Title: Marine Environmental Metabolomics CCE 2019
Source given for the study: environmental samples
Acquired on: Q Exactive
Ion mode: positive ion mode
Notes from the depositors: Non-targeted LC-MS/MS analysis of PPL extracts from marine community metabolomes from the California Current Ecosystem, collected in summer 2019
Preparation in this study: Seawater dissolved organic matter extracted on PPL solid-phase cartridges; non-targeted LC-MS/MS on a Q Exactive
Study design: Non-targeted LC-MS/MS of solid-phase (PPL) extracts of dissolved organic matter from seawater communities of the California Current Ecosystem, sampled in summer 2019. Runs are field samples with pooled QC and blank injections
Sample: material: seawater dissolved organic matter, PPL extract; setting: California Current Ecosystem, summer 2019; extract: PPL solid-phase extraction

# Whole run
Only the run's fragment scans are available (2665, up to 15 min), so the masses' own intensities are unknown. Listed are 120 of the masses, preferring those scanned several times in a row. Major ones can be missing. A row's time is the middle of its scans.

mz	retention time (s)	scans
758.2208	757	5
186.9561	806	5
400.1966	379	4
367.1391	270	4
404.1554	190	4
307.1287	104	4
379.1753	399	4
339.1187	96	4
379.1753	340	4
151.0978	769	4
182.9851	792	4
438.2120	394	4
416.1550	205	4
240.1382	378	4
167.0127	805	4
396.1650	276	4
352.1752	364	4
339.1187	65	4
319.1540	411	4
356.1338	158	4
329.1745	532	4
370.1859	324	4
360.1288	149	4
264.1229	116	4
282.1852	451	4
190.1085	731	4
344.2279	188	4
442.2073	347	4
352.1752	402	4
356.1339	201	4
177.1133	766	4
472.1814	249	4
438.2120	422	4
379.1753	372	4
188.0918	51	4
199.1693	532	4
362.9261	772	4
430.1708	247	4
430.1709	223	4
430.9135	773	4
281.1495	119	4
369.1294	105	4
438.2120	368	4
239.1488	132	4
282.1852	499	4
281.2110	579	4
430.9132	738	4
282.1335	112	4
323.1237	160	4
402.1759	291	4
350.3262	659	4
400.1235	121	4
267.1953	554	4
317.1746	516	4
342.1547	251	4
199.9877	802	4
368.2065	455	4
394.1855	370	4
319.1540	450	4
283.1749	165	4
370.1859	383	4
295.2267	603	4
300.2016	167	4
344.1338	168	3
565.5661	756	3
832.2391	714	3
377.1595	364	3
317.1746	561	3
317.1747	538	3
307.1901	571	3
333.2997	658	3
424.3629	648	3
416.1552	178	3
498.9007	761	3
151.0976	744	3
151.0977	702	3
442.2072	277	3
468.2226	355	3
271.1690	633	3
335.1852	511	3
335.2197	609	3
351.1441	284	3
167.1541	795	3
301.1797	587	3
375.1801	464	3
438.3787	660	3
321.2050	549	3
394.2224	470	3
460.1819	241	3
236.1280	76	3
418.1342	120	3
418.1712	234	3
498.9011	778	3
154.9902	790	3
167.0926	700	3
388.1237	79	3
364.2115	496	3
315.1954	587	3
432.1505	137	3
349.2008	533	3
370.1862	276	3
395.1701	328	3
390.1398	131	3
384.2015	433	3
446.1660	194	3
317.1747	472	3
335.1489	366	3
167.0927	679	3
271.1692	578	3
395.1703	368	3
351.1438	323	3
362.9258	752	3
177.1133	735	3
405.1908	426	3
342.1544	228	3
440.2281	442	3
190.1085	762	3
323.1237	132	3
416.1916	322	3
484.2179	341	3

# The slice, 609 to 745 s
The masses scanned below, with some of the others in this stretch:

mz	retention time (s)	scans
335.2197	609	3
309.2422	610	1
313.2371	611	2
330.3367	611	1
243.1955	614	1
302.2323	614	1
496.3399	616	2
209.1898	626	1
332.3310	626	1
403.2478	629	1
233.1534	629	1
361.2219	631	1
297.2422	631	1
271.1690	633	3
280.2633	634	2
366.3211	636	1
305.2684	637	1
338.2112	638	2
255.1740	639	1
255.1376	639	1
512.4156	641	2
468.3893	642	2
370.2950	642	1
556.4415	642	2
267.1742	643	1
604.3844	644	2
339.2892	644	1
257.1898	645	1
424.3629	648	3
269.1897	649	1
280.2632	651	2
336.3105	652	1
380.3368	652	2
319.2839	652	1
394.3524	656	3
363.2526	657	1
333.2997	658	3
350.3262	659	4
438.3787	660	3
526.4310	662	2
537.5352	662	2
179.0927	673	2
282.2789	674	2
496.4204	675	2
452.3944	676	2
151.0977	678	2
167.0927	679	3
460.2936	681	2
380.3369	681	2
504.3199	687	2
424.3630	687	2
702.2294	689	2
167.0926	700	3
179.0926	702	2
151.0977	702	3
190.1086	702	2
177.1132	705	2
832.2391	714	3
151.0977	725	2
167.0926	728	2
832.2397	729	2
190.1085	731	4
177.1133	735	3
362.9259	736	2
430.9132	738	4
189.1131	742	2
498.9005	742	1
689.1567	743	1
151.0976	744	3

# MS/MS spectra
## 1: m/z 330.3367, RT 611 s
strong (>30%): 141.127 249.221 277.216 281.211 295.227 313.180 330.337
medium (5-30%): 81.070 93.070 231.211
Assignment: Ion formula probably C20H44NO2+. This scan alone may not settle the call.

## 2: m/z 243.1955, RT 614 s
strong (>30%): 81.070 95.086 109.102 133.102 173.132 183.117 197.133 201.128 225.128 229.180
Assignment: Ion formula C14H27O3+; adduct and structure open. This scan alone may not settle the call.

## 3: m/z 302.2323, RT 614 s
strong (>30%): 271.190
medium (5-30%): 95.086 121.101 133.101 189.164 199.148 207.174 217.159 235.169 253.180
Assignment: Likely formula C16H28O4 ([M+NH4]+, ion C16H32NO4+).

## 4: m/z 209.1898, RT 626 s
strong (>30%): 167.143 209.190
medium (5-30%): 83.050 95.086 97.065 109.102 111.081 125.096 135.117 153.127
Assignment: Ion formula C14H25O+; adduct and structure open. (p = 1.00). Class: Organooxygen compounds.
Peak assignments:
- m/z 83.050 C5H7O+
- m/z 95.086 C7H11+
- m/z 97.065 C6H9O+
- m/z 109.102 C8H13+
- m/z 111.081 C7H11O+ (C7H14 lost)
- m/z 125.096 C8H13O+ (C6H12 lost)
- m/z 135.117 C10H15+ (C4H10O lost)
- m/z 153.127 C10H17O+ (C4H8 lost)
- m/z 167.143 C11H19O+ (C3H6 lost)
- m/z 209.190 precursor

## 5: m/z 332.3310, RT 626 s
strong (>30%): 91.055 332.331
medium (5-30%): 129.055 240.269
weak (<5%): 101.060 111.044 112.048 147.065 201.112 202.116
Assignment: [M]+ of C23H42N: Benzyl-dimethyl-tetradecylammonium, CCCCCCCCCCCCCC[N+](C)(C)Cc1ccccc1, or an isomer much like it. (p = 0.95). Class: Benzene and substituted derivatives.
Peak assignments:
- m/z 91.055 C7H7+
- m/z 240.269 C16H34N+ (C7H8 lost)
- m/z 332.331 precursor

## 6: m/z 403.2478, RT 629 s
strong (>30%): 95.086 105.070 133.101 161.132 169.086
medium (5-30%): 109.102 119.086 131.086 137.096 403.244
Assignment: Ion formula C24H35O5+; adduct and structure open. (p = 1.00).
Peak assignments:
- m/z 95.086 C7H11+
- m/z 105.070 C8H9+
- m/z 109.102 C8H13+
- m/z 119.086 C9H11+
- m/z 131.086 C10H11+
- m/z 137.096 C9H13O+
- m/z 161.132 C12H17+
- m/z 169.086 C9H13O3+

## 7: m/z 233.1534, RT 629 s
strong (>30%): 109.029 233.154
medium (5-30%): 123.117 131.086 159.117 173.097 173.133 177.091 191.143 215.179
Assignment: Ion formula C15H21O2+; adduct and structure open. (p = 1.00).
Peak assignments:
- m/z 109.029 C6H5O2+
- m/z 123.117 C9H15+
- m/z 131.086 C10H11+
- m/z 159.117 C12H15+ (C3H6O2 lost)
- m/z 173.133 C13H17+ (C2H4O2 lost)
- m/z 191.143 C13H19O+ (C2H2O lost)
- m/z 233.154 precursor

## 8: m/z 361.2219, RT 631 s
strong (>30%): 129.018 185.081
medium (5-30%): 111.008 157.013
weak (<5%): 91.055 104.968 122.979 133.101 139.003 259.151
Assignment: [M+H]+ of C18H32O7: Tributyl citrate, CCCCOC(=O)CC(O)(CC(=O)OCCCC)C(=O)OCCCC, or an isomer much like it. (p = 0.98). Class: Carboxylic acids and derivatives.
Ranked candidates for C18H32O7 [M+H]+:
- 0.29 Tributyl citrate, CCCCOC(=O)CC(O)(CC(=O)OCCCC)C(=O)OCCCC
- 0.04 tris(2-methylpropyl) 2-hydroxypropane-1,2,3-tricarboxylate, CC(C)COC(=O)CC(O)(CC(=O)OCC(C)C)C(=O)OCC(C)C
- 0.67 not listed
Peak assignments:
- m/z 111.008 C5H3O3+
- m/z 129.018 C5H5O4+
- m/z 157.013 C6H5O5+
- m/z 185.081 C9H13O4+

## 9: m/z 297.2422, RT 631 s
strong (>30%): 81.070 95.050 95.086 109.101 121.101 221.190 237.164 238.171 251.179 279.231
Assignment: Ion formula C18H33O3+; adduct and structure open. (p = 1.00).
Peak assignments:
- m/z 81.070 C6H9+
- m/z 95.050 C6H7O+
- m/z 95.086 C7H11+
- m/z 109.101 C8H13+
- m/z 121.101 C9H13+
- m/z 221.190 C15H25O+ (C3H8O2 lost)

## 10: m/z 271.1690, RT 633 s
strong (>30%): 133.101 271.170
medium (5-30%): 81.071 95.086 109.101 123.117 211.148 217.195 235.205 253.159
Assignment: Ion formula C18H23O2+; adduct and structure open. (p = 1.00).
Peak assignments:
- m/z 81.071 C6H9+
- m/z 95.086 C7H11+
- m/z 109.101 C8H13+
- m/z 123.117 C9H15+
- m/z 211.148 C16H19+ (C2H4O2 lost)
- m/z 253.159 C18H21O+ (H2O lost)
- m/z 271.170 precursor

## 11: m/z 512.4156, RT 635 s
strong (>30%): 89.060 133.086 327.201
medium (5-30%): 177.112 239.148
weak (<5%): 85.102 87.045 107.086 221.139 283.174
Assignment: Likely formula C26H54O8 ([M+NH4]+, ion C26H58NO8+). (p = 0.95). Class: Organooxygen compounds.
Peak assignments:
- m/z 89.060 C4H9O2+
- m/z 177.112 C8H17O4+

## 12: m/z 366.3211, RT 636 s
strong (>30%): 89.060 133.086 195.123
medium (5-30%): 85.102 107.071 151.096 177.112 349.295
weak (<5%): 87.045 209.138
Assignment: Likely formula C19H40O5 ([M+NH4]+, ion C19H44NO5+). (p = 0.99). Class: Organooxygen compounds.
Ranked candidates for C19H40O5 [M+NH4]+:
- 0.49 2-[2-[2-(2-undecoxyethoxy)ethoxy]ethoxy]ethanol, CCCCCCCCCCCOCCOCCOCCOCCO
- 0.51 not listed
Peak assignments:
- m/z 85.102 C6H13+
- m/z 107.071 C4H11O3+
- m/z 151.096 C6H15O4+
- m/z 195.123 C8H19O5+
- m/z 349.295 C19H41O5+ (NH3 lost)

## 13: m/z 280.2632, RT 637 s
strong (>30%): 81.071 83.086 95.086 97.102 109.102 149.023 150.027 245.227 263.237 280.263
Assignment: Probably FA 18:2 amide, C18H33NO, as [M+H]+. (p = 0.78).
Peak assignments:
- m/z 81.071 C6H9+
- m/z 83.086 C6H11+
- m/z 95.086 C7H11+
- m/z 97.102 C7H13+
- m/z 109.102 C8H13+
- m/z 245.227 C18H29+ (H2O + NH3 lost)
- m/z 280.263 precursor

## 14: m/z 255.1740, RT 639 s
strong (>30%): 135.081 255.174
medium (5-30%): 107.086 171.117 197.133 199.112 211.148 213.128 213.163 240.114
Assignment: Ion formula C18H23O+; adduct and structure open. (p = 0.93).
Peak assignments:
- m/z 107.086 C8H11+
- m/z 135.081 C9H11O+
- m/z 171.117 C13H15+ (C5H8O lost)
- m/z 197.133 C15H17+ (C3H6O lost)
- m/z 199.112 C14H15O+ (C4H8 lost)
- m/z 211.148 C16H19+ (C2H4O lost)
- m/z 213.128 C15H17O+ (C3H6 lost)
- m/z 255.174 precursor

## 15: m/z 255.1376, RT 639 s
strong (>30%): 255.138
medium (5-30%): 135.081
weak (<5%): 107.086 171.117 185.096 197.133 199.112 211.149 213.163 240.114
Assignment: Ion formula C17H19O2+; adduct and structure open. (p = 0.99).
Peak assignments:
- m/z 107.086 C8H11+
- m/z 135.081 C9H11O+
- m/z 171.117 C13H15+ (C4H4O2 lost)
- m/z 185.096 C13H13O+ (C4H6O lost)
- m/z 197.133 C15H17+ (C2H2O2 lost)
- m/z 199.112 C14H15O+ (C3H4O lost)
- m/z 211.149 C16H19+ (CO2 lost)
- m/z 255.138 precursor

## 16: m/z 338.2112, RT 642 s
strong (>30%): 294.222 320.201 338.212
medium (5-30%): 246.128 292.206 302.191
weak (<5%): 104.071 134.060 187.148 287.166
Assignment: Ion formula C22H28NO2+; adduct and structure open. (p = 1.00).
Peak assignments:
- m/z 104.071 C4H10NO2+
- m/z 134.060 C8H8NO+
- m/z 187.148 C14H19+
- m/z 292.206 C21H26N+ (CH2O2 lost)
- m/z 294.222 C21H28N+ (CO2 lost)
- m/z 302.191 C22H24N+ (2 H2O lost)
- m/z 338.212 precursor

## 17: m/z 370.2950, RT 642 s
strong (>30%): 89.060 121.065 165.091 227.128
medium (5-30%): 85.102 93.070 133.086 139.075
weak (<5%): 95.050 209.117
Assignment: Likely formula C21H36O4 ([M+NH4]+, ion C21H40NO4+). (p = 0.99). Class: Phenol ethers.
Ranked candidates for C21H36O4 [M+NH4]+:
- 0.29 CCCCCCC(C)(C)c1ccc(OCCOCCOCCO)cc1
- 0.71 not listed
Peak assignments:
- m/z 85.102 C6H13+
- m/z 93.070 C7H9+
- m/z 95.050 C6H7O+
- m/z 121.065 C8H9O+
- m/z 139.075 C8H11O2+
- m/z 165.091 C10H13O2+
- m/z 227.128 C12H19O4+

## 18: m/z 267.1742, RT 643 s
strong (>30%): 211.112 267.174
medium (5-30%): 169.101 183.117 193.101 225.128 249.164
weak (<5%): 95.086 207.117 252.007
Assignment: Ion formula C19H23O+; adduct and structure open. (p = 1.00).
Peak assignments:
- m/z 95.086 C7H11+
- m/z 169.101 C13H13+ (C6H10O lost)
- m/z 183.117 C14H15+ (C5H8O lost)
- m/z 193.101 C15H13+ (C4H10O lost)
- m/z 207.117 C16H15+ (C3H8O lost)
- m/z 211.112 C15H15O+ (C4H8 lost)
- m/z 225.128 C16H17O+ (C3H6 lost)
- m/z 249.164 C19H21+ (H2O lost)
- m/z 267.174 precursor

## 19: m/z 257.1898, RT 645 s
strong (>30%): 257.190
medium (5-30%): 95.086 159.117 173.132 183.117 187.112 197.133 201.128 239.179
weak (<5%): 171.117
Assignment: Ion formula C18H25O+; adduct and structure open. (p = 1.00).
Peak assignments:
- m/z 95.086 C7H11+
- m/z 159.117 C12H15+ (C6H10O lost)
- m/z 171.117 C13H15+ (C5H10O lost)
- m/z 183.117 C14H15+ (C4H10O lost)
- m/z 187.112 C13H15O+ (C5H10 lost)
- m/z 197.133 C15H17+ (C3H8O lost)
- m/z 201.128 C14H17O+ (C4H8 lost)
- m/z 257.190 precursor

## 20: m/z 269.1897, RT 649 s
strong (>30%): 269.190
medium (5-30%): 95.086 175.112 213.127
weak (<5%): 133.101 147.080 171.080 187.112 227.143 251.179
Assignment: Ion formula C19H25O+; adduct and structure open. (p = 1.00).
Peak assignments:
- m/z 95.086 C7H11+
- m/z 147.080 C10H11O+
- m/z 171.080 C12H11O+ (C7H14 lost)
- m/z 175.112 C12H15O+ (C7H10 lost)
- m/z 187.112 C13H15O+ (C6H10 lost)
- m/z 213.127 C15H17O+ (C4H8 lost)
- m/z 227.143 C16H19O+ (C3H6 lost)
- m/z 269.190 precursor

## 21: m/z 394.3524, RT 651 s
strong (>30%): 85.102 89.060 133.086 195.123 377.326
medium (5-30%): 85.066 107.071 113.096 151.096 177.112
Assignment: Likely formula C21H44O5 ([M+NH4]+, ion C21H48NO5+). (p = 0.98). Class: Organooxygen compounds.
Ranked candidates for C21H44O5 [M+NH4]+:
- 0.39 2-[2-[2-(2-tridecoxyethoxy)ethoxy]ethoxy]ethanol, CCCCCCCCCCCCCOCCOCCOCCOCCO
- 0.11 2-[2-[2-[2-(11-methyldodecoxy)ethoxy]ethoxy]ethoxy]ethanol, CC(C)CCCCCCCCCCOCCOCCOCCOCCO
- 0.03 CCCCCCCCCC(C)CCOCCOCCOCCOCCO (in silico)
- 0.47 not listed
Peak assignments:
- m/z 85.066 C5H9O+
- m/z 85.102 C6H13+
- m/z 107.071 C4H11O3+
- m/z 113.096 C7H13O+
- m/z 151.096 C6H15O4+
- m/z 195.123 C8H19O5+

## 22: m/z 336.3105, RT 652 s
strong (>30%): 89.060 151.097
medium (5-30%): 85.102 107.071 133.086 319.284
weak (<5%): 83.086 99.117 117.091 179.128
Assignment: Likely Triethylene Glycol Monododecyl Ether, CCCCCCCCCCCCOCCOCCOCCO or a close isomer (C18H38O4, [M+NH4]+). (p = 0.72). Class: Organooxygen compounds.
Peak assignments:
- m/z 85.102 C6H13+
- m/z 107.071 C4H11O3+
- m/z 151.097 C6H15O4+
- m/z 319.284 C18H39O4+ (NH3 lost)

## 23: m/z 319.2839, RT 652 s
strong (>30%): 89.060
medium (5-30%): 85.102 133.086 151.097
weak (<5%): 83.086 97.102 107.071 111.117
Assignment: Elutes with scan 22, and the two masses fit one molecule, C18H38O4, as [M+NH4]+ there and [M+H]+ here. [M+H]+ of C18H38O4. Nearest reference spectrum Triethylene Glycol Monododecyl Ether, CCCCCCCCCCCCOCCOCCOCCO; the fit is partial, so an isomer is as likely. Chain isomers are possible.
Peak assignments:
- m/z 85.102 C6H13+
- m/z 97.102 C7H13+
- m/z 107.071 C4H11O3+
- m/z 151.097 C6H15O4+

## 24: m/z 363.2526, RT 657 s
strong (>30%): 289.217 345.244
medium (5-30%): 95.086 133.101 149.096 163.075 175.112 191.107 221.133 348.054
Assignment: Ion formula C22H35O4+; adduct and structure open. (p = 1.00).
Peak assignments:
- m/z 95.086 C7H11+
- m/z 149.096 C10H13O+
- m/z 163.075 C10H11O2+
- m/z 175.112 C12H15O+
- m/z 191.107 C12H15O2+
- m/z 289.217 C19H29O2+ (C3H6O2 lost)
- m/z 345.244 C22H33O3+ (H2O lost)

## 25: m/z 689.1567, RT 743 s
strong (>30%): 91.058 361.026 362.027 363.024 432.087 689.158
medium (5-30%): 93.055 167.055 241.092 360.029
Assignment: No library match. No formula scored well. By mass alone: 93.055 C3H9O3+.

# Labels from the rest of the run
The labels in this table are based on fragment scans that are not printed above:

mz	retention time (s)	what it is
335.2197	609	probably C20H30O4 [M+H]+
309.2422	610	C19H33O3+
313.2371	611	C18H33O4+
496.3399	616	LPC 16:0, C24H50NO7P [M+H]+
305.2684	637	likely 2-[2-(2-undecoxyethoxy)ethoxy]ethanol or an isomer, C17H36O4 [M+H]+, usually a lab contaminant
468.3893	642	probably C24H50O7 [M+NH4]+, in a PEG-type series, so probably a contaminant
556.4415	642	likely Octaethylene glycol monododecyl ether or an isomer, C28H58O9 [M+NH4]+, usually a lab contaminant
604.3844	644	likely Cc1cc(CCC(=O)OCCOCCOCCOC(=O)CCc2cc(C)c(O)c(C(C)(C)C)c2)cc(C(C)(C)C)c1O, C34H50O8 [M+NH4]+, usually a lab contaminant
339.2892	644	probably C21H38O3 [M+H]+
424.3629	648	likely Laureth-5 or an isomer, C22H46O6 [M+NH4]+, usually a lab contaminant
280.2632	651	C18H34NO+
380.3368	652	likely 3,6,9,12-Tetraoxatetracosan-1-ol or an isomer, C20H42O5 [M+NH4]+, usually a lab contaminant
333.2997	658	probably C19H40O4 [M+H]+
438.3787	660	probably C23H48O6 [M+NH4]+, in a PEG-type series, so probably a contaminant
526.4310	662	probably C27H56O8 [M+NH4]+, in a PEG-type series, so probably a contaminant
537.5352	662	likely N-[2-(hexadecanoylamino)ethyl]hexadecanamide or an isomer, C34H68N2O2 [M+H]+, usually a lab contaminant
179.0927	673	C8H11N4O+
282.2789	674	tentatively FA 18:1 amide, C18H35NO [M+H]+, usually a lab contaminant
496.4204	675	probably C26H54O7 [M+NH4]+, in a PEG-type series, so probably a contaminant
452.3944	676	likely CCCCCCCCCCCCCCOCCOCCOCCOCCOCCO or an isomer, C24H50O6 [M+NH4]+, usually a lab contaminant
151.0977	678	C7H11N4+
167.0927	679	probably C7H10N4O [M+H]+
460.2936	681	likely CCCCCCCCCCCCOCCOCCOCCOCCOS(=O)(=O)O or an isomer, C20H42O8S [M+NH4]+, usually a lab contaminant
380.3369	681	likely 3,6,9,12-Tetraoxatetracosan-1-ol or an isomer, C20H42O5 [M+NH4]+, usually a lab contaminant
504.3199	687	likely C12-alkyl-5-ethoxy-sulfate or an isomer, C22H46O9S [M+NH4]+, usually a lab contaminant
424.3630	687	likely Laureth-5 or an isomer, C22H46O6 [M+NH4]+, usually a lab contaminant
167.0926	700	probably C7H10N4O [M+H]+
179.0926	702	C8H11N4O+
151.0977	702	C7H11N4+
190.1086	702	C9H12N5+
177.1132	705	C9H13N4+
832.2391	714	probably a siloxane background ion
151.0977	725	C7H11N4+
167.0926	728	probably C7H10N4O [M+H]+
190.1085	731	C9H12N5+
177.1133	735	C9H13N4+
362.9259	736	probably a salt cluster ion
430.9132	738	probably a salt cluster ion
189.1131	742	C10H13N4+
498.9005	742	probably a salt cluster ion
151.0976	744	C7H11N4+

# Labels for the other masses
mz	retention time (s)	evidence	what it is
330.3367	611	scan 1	tentatively C20H44NO2+
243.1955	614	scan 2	probably C14H27O3+
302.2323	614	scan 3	probably C16H28O4 [M+NH4]+
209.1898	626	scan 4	C14H25O+
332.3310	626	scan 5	Benzyl-dimethyl-tetradecylammonium or an isomer, C23H42N [M]+, usually a lab contaminant
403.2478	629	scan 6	C24H35O5+
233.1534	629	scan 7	C15H21O2+
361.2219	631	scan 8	Tributyl citrate or an isomer, C18H32O7 [M+H]+, usually a lab contaminant
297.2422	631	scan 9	C18H33O3+
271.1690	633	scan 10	C18H23O2+
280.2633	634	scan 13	likely FA 18:2 amide, C18H33NO [M+H]+
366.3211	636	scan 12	probably C19H40O5 [M+NH4]+
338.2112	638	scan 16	C22H28NO2+
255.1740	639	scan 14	C18H23O+
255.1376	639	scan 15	C17H19O2+
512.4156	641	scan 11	probably C26H54O8 [M+NH4]+, in a PEG-type series, so probably a contaminant
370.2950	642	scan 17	probably C21H36O4 [M+NH4]+
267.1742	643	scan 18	C19H23O+
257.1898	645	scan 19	C18H25O+
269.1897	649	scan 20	C19H25O+
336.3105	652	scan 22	likely Triethylene Glycol Monododecyl Ether or an isomer, C18H38O4 [M+NH4]+, usually a lab contaminant
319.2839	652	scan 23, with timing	probably [M+H]+ of the molecule that gives 336.3105 (likely Triethylene Glycol Monododecyl Ether or an isomer), usually a lab contaminant
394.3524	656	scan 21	probably C21H44O5 [M+NH4]+, in a PEG-type series, so probably a contaminant
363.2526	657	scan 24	C22H35O4+
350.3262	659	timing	probably [M+NH4]+ of the molecule that gives 333.2997 (C19H40O4)
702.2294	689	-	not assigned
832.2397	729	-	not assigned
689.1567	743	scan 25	not assigned

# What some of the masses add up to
- At 652 s, 2 masses probably come from one molecule, likely Triethylene Glycol Monododecyl Ether or an isomer (C18H38O4), usually a lab contaminant: 336.3105 [M+NH4]+ and 319.2839 [M+H]+.
- At 658 s, 2 masses probably come from one molecule, C19H40O4: 333.2997 [M+H]+ and 350.3262 [M+NH4]+.